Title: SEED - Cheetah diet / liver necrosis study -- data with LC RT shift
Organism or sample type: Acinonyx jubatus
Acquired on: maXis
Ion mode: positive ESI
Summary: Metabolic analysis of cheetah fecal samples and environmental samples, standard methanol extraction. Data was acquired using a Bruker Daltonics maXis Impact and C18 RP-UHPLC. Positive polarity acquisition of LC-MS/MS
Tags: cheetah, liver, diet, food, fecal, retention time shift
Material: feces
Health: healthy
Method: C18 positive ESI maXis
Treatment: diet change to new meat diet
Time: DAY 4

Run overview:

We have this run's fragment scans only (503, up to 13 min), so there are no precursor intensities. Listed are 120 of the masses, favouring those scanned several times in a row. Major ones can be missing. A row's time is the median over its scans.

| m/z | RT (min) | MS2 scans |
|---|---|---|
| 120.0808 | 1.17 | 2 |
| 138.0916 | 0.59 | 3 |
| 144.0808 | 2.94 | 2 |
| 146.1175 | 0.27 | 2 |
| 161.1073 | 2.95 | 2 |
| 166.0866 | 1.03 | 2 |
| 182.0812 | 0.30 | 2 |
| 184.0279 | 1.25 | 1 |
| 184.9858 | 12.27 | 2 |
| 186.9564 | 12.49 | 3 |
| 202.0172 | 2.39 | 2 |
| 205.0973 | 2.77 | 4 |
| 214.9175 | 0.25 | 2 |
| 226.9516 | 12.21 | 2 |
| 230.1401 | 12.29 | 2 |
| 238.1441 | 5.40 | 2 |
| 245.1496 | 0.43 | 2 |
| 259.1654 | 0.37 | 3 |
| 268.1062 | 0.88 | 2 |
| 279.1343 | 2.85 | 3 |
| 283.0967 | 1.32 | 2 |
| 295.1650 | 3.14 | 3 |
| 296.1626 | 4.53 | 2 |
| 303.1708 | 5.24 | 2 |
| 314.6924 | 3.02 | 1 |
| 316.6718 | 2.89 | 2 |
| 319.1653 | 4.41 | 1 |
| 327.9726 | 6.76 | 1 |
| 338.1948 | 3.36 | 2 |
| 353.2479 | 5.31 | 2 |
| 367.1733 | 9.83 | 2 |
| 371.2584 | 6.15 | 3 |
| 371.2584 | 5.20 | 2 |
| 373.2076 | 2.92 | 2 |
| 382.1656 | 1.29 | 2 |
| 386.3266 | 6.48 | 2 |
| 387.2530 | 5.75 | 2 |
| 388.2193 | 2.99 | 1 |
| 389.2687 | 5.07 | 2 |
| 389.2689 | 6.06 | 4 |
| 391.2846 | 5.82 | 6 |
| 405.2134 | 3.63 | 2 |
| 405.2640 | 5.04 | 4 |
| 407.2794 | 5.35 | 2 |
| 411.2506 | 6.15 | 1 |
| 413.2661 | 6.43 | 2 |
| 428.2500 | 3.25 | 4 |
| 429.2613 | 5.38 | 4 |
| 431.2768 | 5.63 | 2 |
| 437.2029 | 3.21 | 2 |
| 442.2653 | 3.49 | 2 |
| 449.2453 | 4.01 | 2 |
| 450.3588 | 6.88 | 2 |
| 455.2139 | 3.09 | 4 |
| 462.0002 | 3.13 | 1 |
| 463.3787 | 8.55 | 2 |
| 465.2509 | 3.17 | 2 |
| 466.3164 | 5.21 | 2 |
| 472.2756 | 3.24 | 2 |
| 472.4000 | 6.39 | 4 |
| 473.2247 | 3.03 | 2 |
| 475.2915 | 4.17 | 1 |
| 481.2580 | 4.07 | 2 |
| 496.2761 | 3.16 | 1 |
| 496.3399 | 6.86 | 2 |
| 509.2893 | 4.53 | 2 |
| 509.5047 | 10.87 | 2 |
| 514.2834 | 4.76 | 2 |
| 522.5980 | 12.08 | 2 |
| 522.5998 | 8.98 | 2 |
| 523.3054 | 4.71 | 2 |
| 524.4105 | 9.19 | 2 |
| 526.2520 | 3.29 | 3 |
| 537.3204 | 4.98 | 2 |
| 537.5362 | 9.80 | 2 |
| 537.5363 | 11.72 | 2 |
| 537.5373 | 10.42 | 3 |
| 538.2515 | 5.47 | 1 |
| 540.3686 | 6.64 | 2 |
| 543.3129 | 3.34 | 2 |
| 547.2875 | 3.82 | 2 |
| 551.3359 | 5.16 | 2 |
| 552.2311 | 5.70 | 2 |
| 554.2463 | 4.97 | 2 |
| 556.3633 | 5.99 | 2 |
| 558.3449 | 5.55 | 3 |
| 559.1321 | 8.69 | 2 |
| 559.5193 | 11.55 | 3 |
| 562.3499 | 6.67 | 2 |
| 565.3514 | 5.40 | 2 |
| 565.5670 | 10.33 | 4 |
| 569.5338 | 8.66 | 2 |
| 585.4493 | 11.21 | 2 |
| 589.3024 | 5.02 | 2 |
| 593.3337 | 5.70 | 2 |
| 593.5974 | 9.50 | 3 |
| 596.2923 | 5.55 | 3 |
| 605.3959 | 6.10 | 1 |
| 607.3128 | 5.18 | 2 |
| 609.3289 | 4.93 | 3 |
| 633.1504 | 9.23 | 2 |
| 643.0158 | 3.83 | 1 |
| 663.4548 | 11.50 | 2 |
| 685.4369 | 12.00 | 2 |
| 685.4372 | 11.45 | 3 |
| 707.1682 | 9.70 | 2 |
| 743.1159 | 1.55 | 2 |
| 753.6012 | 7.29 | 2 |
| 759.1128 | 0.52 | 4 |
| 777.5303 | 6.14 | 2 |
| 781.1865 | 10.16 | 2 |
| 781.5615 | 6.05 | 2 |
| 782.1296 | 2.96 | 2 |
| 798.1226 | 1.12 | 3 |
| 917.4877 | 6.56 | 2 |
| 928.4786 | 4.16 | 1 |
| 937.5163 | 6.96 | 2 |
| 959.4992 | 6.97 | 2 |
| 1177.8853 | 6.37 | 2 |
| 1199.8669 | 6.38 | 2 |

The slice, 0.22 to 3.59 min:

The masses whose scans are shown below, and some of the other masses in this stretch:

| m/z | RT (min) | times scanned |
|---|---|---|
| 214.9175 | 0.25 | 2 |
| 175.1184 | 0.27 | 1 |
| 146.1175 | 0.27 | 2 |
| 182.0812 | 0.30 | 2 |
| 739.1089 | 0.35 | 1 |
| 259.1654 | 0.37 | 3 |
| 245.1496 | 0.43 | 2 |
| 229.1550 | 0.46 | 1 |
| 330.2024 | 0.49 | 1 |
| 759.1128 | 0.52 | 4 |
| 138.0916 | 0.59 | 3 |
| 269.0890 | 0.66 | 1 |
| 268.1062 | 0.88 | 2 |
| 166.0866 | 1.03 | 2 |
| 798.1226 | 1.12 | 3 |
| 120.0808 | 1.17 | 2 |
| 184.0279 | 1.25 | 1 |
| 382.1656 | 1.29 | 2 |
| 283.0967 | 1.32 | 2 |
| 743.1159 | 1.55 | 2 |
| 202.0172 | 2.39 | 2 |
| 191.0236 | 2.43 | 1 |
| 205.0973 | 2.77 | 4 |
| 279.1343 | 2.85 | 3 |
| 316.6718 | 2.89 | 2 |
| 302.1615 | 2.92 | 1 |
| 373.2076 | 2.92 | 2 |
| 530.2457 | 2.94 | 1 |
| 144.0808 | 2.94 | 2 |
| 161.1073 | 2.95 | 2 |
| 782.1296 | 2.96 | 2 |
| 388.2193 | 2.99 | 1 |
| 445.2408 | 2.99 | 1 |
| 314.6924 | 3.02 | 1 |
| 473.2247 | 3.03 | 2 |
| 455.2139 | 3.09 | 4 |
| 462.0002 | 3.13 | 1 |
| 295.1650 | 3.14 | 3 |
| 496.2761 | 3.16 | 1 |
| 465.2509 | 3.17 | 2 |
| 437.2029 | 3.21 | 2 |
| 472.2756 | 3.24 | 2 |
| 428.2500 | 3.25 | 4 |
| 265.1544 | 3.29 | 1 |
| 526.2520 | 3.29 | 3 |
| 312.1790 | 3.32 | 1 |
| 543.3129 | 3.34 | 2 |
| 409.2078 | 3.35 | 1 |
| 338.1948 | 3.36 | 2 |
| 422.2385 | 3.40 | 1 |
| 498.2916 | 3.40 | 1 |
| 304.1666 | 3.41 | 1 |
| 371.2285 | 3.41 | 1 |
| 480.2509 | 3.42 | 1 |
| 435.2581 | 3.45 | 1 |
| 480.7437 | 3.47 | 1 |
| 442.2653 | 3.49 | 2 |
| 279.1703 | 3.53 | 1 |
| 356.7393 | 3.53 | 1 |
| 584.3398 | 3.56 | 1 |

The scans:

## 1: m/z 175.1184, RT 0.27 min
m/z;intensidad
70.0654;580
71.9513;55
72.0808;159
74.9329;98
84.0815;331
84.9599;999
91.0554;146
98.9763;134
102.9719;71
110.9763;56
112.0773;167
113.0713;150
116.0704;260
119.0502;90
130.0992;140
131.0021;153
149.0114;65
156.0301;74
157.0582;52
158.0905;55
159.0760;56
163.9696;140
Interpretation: Ion formula C6H15N4O2+; adduct and structure open. This scan alone may not settle the call. Some main peaks are unassigned, so the spectrum may be mixed.

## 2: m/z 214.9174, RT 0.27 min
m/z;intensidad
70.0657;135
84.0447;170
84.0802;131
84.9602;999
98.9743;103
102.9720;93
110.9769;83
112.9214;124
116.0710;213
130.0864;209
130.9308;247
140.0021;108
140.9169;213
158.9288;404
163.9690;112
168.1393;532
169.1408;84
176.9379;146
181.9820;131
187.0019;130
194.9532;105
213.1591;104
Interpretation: Precursor loses C2H2O3 to 140.9169. No formula scored well. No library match.

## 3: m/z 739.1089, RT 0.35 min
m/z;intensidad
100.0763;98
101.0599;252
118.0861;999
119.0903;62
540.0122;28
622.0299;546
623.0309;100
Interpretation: Low-mass fragments fit 118.0861 C5H12NO2+, 101.0599 C5H9O2+, 100.0763 C5H10NO+. No formula scored well. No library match.

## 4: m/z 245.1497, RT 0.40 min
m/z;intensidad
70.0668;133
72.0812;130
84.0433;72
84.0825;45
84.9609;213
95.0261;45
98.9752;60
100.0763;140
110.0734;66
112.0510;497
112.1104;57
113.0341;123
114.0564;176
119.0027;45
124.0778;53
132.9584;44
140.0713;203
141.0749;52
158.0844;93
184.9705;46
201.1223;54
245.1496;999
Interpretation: Ion formula C11H21N2O4+; adduct and structure open. This scan alone may not settle the call.

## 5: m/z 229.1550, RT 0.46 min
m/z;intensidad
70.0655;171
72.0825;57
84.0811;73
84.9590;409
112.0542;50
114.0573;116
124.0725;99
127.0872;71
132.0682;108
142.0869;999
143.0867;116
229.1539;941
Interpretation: Tentatively Tmap, CC(C(=O)N1CCCC1C(=O)[O-])[N+](C)(C)C (C11H21N2O3, [M]+).
Structure candidates for C11H20N2O3 [M]+, most likely first:
- Tmap, CC(C(=O)N1CCCC1C(=O)[O-])[N+](C)(C)C, p=0.60
- something else, p=0.40
Assigned peaks:
- 70.0655 C4H8N+
- 84.0811 C5H10N+
- 127.0872 C6H11N2O+
- 132.0682 C8H8N2+•
- 142.0869 C7H12NO2+ loss of C4H9NO
- 229.1539 C11H21N2O3+ (precursor)

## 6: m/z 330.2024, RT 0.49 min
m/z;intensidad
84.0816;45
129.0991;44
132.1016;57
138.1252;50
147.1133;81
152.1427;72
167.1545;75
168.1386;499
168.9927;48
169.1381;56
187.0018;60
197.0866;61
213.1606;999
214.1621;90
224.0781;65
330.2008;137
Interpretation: Low-mass fragments fit 168.1386 C10H18NO+, 167.1545 C10H19N2+, 147.1133 C6H15N2O2+, 132.1016 C6H14NO2+. Formula candidates: C15H28N3O5+, score 0.43. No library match.

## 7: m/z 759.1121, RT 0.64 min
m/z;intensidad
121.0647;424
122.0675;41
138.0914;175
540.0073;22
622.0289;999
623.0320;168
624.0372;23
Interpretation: Low-mass fragments fit 138.0914 C8H12NO+, 121.0647 C8H9O+. No formula scored well. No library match.

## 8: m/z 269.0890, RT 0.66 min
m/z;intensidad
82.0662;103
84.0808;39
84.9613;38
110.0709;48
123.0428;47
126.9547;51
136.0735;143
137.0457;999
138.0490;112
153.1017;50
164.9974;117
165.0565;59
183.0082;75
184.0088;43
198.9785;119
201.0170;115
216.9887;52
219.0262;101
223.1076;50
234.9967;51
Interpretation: Likely Inosine, O=c1nc[nH]c2c1ncn2C1OC(CO)C(O)C1O (C10H12N4O5, [M+H]+). This scan alone may not settle the call.
Structure candidates for C10H12N4O5 [M+H]+, most likely first:
- Inosine, O=c1nc[nH]c2c1ncn2C1OC(CO)C(O)C1O, p=0.70
- Allopurinol riboside, OCC1OC(n2ncc3c(O)ncnc32)C(O)C1O, p=0.03
- something else, p=0.27
Assigned peaks:
- 82.0662 C5H8N+
- 110.0709 C5H8N3+
- 137.0457 C5H5N4O+ (piece *n1cnc2c(=O)nc[nH]c21)
- 153.1017 C8H13N2O+

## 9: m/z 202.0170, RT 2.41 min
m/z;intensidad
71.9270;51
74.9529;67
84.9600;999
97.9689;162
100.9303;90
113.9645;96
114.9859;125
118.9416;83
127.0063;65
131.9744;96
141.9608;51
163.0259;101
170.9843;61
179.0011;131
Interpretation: Reads as inorganic or metal-containing ion.

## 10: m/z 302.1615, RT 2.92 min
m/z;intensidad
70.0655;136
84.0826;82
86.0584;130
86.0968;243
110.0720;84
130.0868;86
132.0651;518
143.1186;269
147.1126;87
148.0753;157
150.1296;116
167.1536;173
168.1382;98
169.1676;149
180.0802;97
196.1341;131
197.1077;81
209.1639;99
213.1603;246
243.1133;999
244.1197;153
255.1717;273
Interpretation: Low-mass fragments fit 168.1382 C10H18NO+, 147.1126 C6H15N2O2+, 143.1186 C7H15N2O+, 130.0868 C6H12NO2+, 86.0968 C5H12N+, 70.0655 C4H8N+. No formula scored well. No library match.

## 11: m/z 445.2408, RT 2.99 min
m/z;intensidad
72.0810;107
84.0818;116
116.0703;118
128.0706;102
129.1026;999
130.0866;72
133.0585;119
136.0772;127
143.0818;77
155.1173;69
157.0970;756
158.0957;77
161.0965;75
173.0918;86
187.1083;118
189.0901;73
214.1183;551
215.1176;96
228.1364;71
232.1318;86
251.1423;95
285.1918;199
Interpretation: Low-mass fragments fit 173.0918 C7H13N2O3+, 157.0970 C7H13N2O2+, 143.0818 C6H11N2O2+, 130.0866 C6H12NO2+, 129.1026 C6H13N2O+, 128.0706 C6H10NO2+, 116.0703 C5H10NO2+, 72.0810 C4H10N+. No formula scored well. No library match.

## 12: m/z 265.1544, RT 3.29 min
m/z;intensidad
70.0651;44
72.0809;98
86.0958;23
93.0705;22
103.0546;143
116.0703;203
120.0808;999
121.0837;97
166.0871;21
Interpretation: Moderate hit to Phenylalanylvaline, CC(C)C(NC(=O)C(N)Cc1ccccc1)C(=O)O; C14H20N2O3 as [M+H]+. The formula is firmer than the structure. Could also be Valylphenylalanine (CC(C)C(N)C(O)=NC(Cc1ccccc1)C(=O)O).
Assigned peaks:
- 70.0651 C4H8N+
- 72.0809 C4H10N+
- 86.0958 C5H12N+
- 103.0546 C8H7+
- 120.0808 C8H10N+
- 166.0871 C9H12NO2+ loss of C5H9NO

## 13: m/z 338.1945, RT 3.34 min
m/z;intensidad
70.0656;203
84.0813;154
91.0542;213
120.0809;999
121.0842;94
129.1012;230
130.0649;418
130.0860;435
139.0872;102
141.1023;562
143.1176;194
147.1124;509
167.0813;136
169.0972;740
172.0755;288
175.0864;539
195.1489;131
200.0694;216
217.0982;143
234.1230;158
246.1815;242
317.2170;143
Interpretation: Low-mass fragments fit 147.1124 C6H15N2O2+, 141.1023 C7H13N2O+, 139.0872 C7H11N2O+, 130.0860 C6H12NO2+, 130.0649 C9H8N+, 120.0809 C8H10N+, 91.0542 C7H7+, 84.0813 C5H10N+, 70.0656 C4H8N+. No formula scored well. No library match.

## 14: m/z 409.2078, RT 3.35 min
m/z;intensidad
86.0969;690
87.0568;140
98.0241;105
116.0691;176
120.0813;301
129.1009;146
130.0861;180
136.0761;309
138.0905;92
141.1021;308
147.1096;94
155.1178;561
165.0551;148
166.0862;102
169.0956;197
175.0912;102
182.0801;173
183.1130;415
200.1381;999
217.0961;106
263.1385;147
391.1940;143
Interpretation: Ion formula C19H29N4O6+; adduct and structure open. Likely class: Polypeptides.
Assigned peaks:
- 86.0969 C5H12N+
- 98.0241 C4H4NO2+
- 120.0813 C8H10N+
- 130.0861 C6H12NO2+
- 136.0761 C8H10NO+
- 141.1021 C7H13N2O+
- 155.1178 C8H15N2O+
- 165.0551 C9H9O3+
- 166.0862 C9H12NO2+
- 182.0801 C7H10N4O2+•
- 183.1130 C9H15N2O2+
- 263.1385 C14H19N2O3+

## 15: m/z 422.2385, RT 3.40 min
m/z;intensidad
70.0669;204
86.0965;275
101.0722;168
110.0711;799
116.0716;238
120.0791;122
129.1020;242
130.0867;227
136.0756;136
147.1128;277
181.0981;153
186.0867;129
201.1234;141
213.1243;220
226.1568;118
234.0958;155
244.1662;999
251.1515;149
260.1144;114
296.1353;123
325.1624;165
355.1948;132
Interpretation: Low-mass fragments fit 147.1128 C6H15N2O2+, 136.0756 C8H10NO+, 130.0867 C6H12NO2+, 129.1020 C6H13N2O+, 110.0711 C5H8N3+, 86.0965 C5H12N+. No formula scored well. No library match.

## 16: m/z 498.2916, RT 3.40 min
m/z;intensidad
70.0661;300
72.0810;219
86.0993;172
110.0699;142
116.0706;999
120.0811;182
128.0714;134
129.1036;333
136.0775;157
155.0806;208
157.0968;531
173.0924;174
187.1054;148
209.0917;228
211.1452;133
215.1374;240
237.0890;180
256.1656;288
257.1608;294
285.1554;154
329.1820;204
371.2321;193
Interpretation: Likely formula C23H39N5O7 ([M+H]+, ion C23H40N5O7+). Likely class: Carboxylic acids and derivatives. This scan alone may not settle the call.
Assigned peaks:
- 70.0661 C4H8N+
- 72.0810 C4H10N+
- 116.0706 C5H10NO2+
- 120.0811 C8H10N+
- 128.0714 C6H10NO2+
- 155.0806 C5H9N5O+•
- 157.0968 C7H13N2O2+
- 173.0924 C7H13N2O3+
- 209.0917 C10H13N2O3+
- 211.1452 C11H19N2O2+
- 237.0890 C14H11N3O+•
- 256.1656 C12H22N3O3+
- 257.1608 C11H21N4O3+
- 285.1554 C12H21N4O4+
- 329.1820 C14H25N4O5+

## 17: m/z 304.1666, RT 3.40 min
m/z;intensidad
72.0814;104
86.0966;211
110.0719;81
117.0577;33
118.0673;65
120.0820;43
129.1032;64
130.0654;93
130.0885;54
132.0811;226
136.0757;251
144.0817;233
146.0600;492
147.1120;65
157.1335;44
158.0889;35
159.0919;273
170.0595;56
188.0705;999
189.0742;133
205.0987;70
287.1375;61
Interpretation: [M+H]+ of C16H21N3O3; a weak lead is Val-trp, CC(C)C(N)C(=O)NC(Cc1c[nH]c2ccccc12)C(=O)O or something close to it. Likely class: Carboxylic acids and derivatives.
Assigned peaks:
- 72.0814 C4H10N+
- 86.0966 C5H12N+
- 110.0719 C5H8N3+
- 129.1032 C6H13N2O+
- 130.0654 C9H8N+
- 132.0811 C9H10N+
- 136.0757 C8H10NO+
- 144.0817 C10H10N+
- 146.0600 C9H8NO+
- 147.1120 C6H15N2O2+
- 157.1335 C8H17N2O+
- 159.0919 C10H11N2+
- 170.0595 C11H8NO+
- 188.0705 C11H10NO2+

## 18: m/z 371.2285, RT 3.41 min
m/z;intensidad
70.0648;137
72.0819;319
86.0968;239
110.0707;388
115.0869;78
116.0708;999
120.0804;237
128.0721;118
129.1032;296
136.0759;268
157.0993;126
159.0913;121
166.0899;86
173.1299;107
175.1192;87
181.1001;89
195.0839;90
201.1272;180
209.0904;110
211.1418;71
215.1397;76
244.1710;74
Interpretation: Likely formula C17H30N4O5 ([M+H]+, ion C17H31N4O5+). This scan alone may not settle the call.
Structure candidates for C17H30N4O5 [M+H]+, most likely first:
- CC(C)C(NC(=O)CN)C(=O)NC(C(=O)N1CCCC1C(=O)O)C(C)C (in silico), p=0.15
- something else, p=0.85
Assigned peaks:
- 70.0648 C4H8N+
- 86.0968 C5H12N+
- 110.0707 C5H8N3+
- 115.0869 C5H11N2O+
- 116.0708 C5H10NO2+
- 120.0804 C8H10N+
- 129.1032 C6H13N2O+
- 136.0759 C8H10NO+
- 159.0913 C10H11N2+
- 175.1192 C6H15N4O2+
- 201.1272 C14H17O+
- 215.1397 C10H19N2O3+

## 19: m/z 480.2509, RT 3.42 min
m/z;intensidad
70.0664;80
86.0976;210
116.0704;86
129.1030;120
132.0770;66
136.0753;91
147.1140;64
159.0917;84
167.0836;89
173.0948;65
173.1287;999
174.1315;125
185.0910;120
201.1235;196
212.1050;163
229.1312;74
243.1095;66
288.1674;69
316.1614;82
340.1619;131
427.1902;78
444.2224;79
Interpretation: Low-mass fragments fit 173.1287 C8H17N2O2+, 159.0917 C10H11N2+, 129.1030 C6H13N2O+, 116.0704 C5H10NO2+. No formula scored well. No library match.

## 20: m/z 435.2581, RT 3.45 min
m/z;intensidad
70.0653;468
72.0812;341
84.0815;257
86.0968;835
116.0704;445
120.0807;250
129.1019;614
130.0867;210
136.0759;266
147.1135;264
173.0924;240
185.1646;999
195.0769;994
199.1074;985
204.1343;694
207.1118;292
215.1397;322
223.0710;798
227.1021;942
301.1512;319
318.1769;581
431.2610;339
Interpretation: Likely formula C20H36N4O5 ([M+Na]+, ion C20H36N4NaO5+). This ion alone may not settle the call.
Assigned peaks:
- 70.0653 C4H8N+
- 72.0812 C4H10N+
- 84.0815 C5H10N+
- 86.0968 C5H12N+
- 116.0704 C5H10NO2+
- 120.0807 C8H10N+
- 129.1019 C6H13N2O+
- 130.0867 C6H12NO2+
- 136.0759 C8H10NO+
- 147.1135 C6H15N2O2+
- 173.0924 C7H13N2O3+
- 185.1646 C10H21N2O+
- 195.0769 C9H11N2O3+
- 199.1074 C9H15N2O3+
- 204.1343 C8H18N3O3+
- 215.1397 C10H19N2O3+
- 223.0710 C10H11N2O4+
- 227.1021 C10H15N2O4+
- 301.1512 C12H21N4O5+

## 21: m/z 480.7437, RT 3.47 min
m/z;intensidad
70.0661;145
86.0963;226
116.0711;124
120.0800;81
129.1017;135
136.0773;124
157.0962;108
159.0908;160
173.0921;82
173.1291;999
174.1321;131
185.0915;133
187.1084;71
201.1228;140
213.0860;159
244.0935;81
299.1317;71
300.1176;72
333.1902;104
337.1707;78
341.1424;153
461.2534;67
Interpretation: Low-mass fragments fit 173.1291 C8H17N2O2+, 173.0921 C7H13N2O3+, 116.0711 C5H10NO2+, 86.0963 C5H12N+. No formula scored well. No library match.

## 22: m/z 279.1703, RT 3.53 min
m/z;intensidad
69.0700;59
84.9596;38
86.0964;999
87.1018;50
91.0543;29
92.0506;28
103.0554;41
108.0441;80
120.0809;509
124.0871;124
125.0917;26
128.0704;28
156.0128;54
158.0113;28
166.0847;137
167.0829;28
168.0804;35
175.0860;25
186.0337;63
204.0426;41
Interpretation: [M+H]+ of C15H22N2O3; a weak lead is H-Leu-Phe-OH, CC(C)CC(N)C(=O)NC(Cc1ccccc1)C(=O)O or something close to it.
Structure candidates for C15H22N2O3 [M+H]+, most likely first:
- H-Leu-Phe-OH, CC(C)CC(N)C(=O)NC(Cc1ccccc1)C(=O)O, p=0.10
- H-Phe-Leu-OH, CC(C)CC(NC(=O)C(N)Cc1ccccc1)C(=O)O, p=0.06
- H-Ile-Phe, CCC(C)C(N)C(=O)NC(Cc1ccccc1)C(=O)O, p=0.05
- something else, p=0.79
Assigned peaks:
- 69.0700 C5H9+
- 86.0964 C5H12N+
- 108.0441 C6H6NO+
- 120.0809 C8H10N+

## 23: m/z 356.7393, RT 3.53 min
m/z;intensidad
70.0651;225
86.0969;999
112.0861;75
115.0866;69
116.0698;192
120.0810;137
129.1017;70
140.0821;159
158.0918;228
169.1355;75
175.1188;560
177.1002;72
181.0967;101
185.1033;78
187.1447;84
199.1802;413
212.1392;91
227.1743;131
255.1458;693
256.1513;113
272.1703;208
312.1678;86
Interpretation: Low-mass fragments fit 140.0821 C6H10N3O+, 120.0810 C8H10N+, 115.0866 C5H11N2O+, 86.0969 C5H12N+, 70.0651 C4H8N+. No formula scored well. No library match.

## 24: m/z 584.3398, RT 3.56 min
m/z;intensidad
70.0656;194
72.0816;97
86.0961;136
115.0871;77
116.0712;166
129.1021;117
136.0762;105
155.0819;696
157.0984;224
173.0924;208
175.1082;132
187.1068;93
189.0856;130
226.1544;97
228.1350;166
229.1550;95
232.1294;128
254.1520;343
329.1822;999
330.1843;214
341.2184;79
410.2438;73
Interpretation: Likely formula C26H45N7O8 ([M+H]+, ion C26H46N7O8+).
Structure candidates for C26H45N7O8 [M+H]+, most likely first:
- CC(C)C(NC(=O)CNC(=O)C1CCCN1C(=O)C(NC(=O)C(NC(=O)CN)C(C)C)C(C)C)C(=O)NCC(=O)O (in silico), p=0.15
- something else, p=0.85
Assigned peaks:
- 70.0656 C4H8N+
- 72.0816 C4H10N+
- 86.0961 C5H12N+
- 115.0871 C5H11N2O+
- 116.0712 C5H10NO2+
- 129.1021 C6H13N2O+
- 136.0762 C8H10NO+
- 155.0819 C7H11N2O2+
- 173.0924 C7H13N2O3+
- 175.1082 C7H15N2O3+
- 226.1544 C11H20N3O2+
- 228.1350 C10H18N3O3+
- 229.1550 C11H21N2O3+
- 232.1294 C9H18N3O4+
- 329.1822 C14H25N4O5+
- 410.2438 C24H32N3O3+

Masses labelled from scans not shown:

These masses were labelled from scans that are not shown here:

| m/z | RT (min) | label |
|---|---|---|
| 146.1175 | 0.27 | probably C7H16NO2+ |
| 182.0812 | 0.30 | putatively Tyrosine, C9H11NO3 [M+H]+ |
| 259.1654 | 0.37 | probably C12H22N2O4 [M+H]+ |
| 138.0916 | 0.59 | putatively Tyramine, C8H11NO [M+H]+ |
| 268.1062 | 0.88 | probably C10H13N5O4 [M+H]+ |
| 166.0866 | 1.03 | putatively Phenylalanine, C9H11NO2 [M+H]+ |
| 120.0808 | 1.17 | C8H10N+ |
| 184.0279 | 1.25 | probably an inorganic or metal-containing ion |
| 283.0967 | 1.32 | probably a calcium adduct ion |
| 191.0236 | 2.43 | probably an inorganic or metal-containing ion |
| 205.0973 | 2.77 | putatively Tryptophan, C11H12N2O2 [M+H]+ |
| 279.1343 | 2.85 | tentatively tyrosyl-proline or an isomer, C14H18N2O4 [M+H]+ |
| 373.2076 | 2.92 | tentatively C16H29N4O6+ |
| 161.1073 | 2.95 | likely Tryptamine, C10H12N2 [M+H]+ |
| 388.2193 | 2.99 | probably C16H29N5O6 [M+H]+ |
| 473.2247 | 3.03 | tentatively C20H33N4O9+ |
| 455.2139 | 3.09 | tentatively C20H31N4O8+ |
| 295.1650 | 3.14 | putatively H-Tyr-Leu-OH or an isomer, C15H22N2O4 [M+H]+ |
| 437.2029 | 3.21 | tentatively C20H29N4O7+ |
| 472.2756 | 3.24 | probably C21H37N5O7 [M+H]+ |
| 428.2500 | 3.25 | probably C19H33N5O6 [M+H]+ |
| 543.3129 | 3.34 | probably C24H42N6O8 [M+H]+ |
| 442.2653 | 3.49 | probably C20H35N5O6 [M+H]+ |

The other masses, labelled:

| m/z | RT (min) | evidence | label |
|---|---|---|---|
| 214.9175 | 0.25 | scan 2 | not assigned |
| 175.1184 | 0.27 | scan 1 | probably C6H15N4O2+ (the spectrum may be mixed) |
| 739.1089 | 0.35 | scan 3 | not assigned |
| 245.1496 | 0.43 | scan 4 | probably C11H21N2O4+ |
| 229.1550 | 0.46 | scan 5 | tentatively Tmap, C11H21N2O3 [M]+ |
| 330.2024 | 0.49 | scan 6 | not assigned |
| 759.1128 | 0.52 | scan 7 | not assigned |
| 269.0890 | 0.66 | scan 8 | likely Inosine, C10H12N4O5 [M+H]+ |
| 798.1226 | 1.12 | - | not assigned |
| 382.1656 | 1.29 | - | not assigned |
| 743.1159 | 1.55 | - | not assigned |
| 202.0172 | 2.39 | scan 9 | probably an inorganic or metal-containing ion |
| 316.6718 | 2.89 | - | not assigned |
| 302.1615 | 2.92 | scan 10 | not assigned |
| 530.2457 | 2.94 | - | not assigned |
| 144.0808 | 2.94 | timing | probably [M+H-NH3]+ of the molecule that gives 161.1073 (likely Tryptamine) |
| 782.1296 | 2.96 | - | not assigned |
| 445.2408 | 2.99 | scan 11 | not assigned |
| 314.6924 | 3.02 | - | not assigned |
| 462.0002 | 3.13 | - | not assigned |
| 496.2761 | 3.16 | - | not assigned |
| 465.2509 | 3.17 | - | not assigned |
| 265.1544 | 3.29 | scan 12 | tentatively Phenylalanylvaline or an isomer, C14H20N2O3 [M+H]+ |
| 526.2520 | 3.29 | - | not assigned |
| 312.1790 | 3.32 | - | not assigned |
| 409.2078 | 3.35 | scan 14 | C19H29N4O6+ |
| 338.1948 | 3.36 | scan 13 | not assigned |
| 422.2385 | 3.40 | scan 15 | not assigned |
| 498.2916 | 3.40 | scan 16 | probably C23H39N5O7 [M+H]+ |
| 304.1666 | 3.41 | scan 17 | tentatively Val-trp or an isomer, C16H21N3O3 [M+H]+ |
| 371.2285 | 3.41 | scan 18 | probably C17H30N4O5 [M+H]+ |
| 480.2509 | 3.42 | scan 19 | not assigned |
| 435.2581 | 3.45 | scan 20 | probably C20H36N4O5 [M+Na]+ |
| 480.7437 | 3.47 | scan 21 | not assigned |
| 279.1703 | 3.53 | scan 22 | tentatively H-Leu-Phe-OH or an isomer, C15H22N2O3 [M+H]+ |
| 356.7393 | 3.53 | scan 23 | not assigned |
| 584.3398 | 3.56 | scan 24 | probably C26H45N7O8 [M+H]+ |

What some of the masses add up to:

- At 2.95 min, 2 masses probably come from one molecule, likely Tryptamine (C10H12N2): 161.1073 [M+H]+ and 144.0808 [M+H-NH3]+.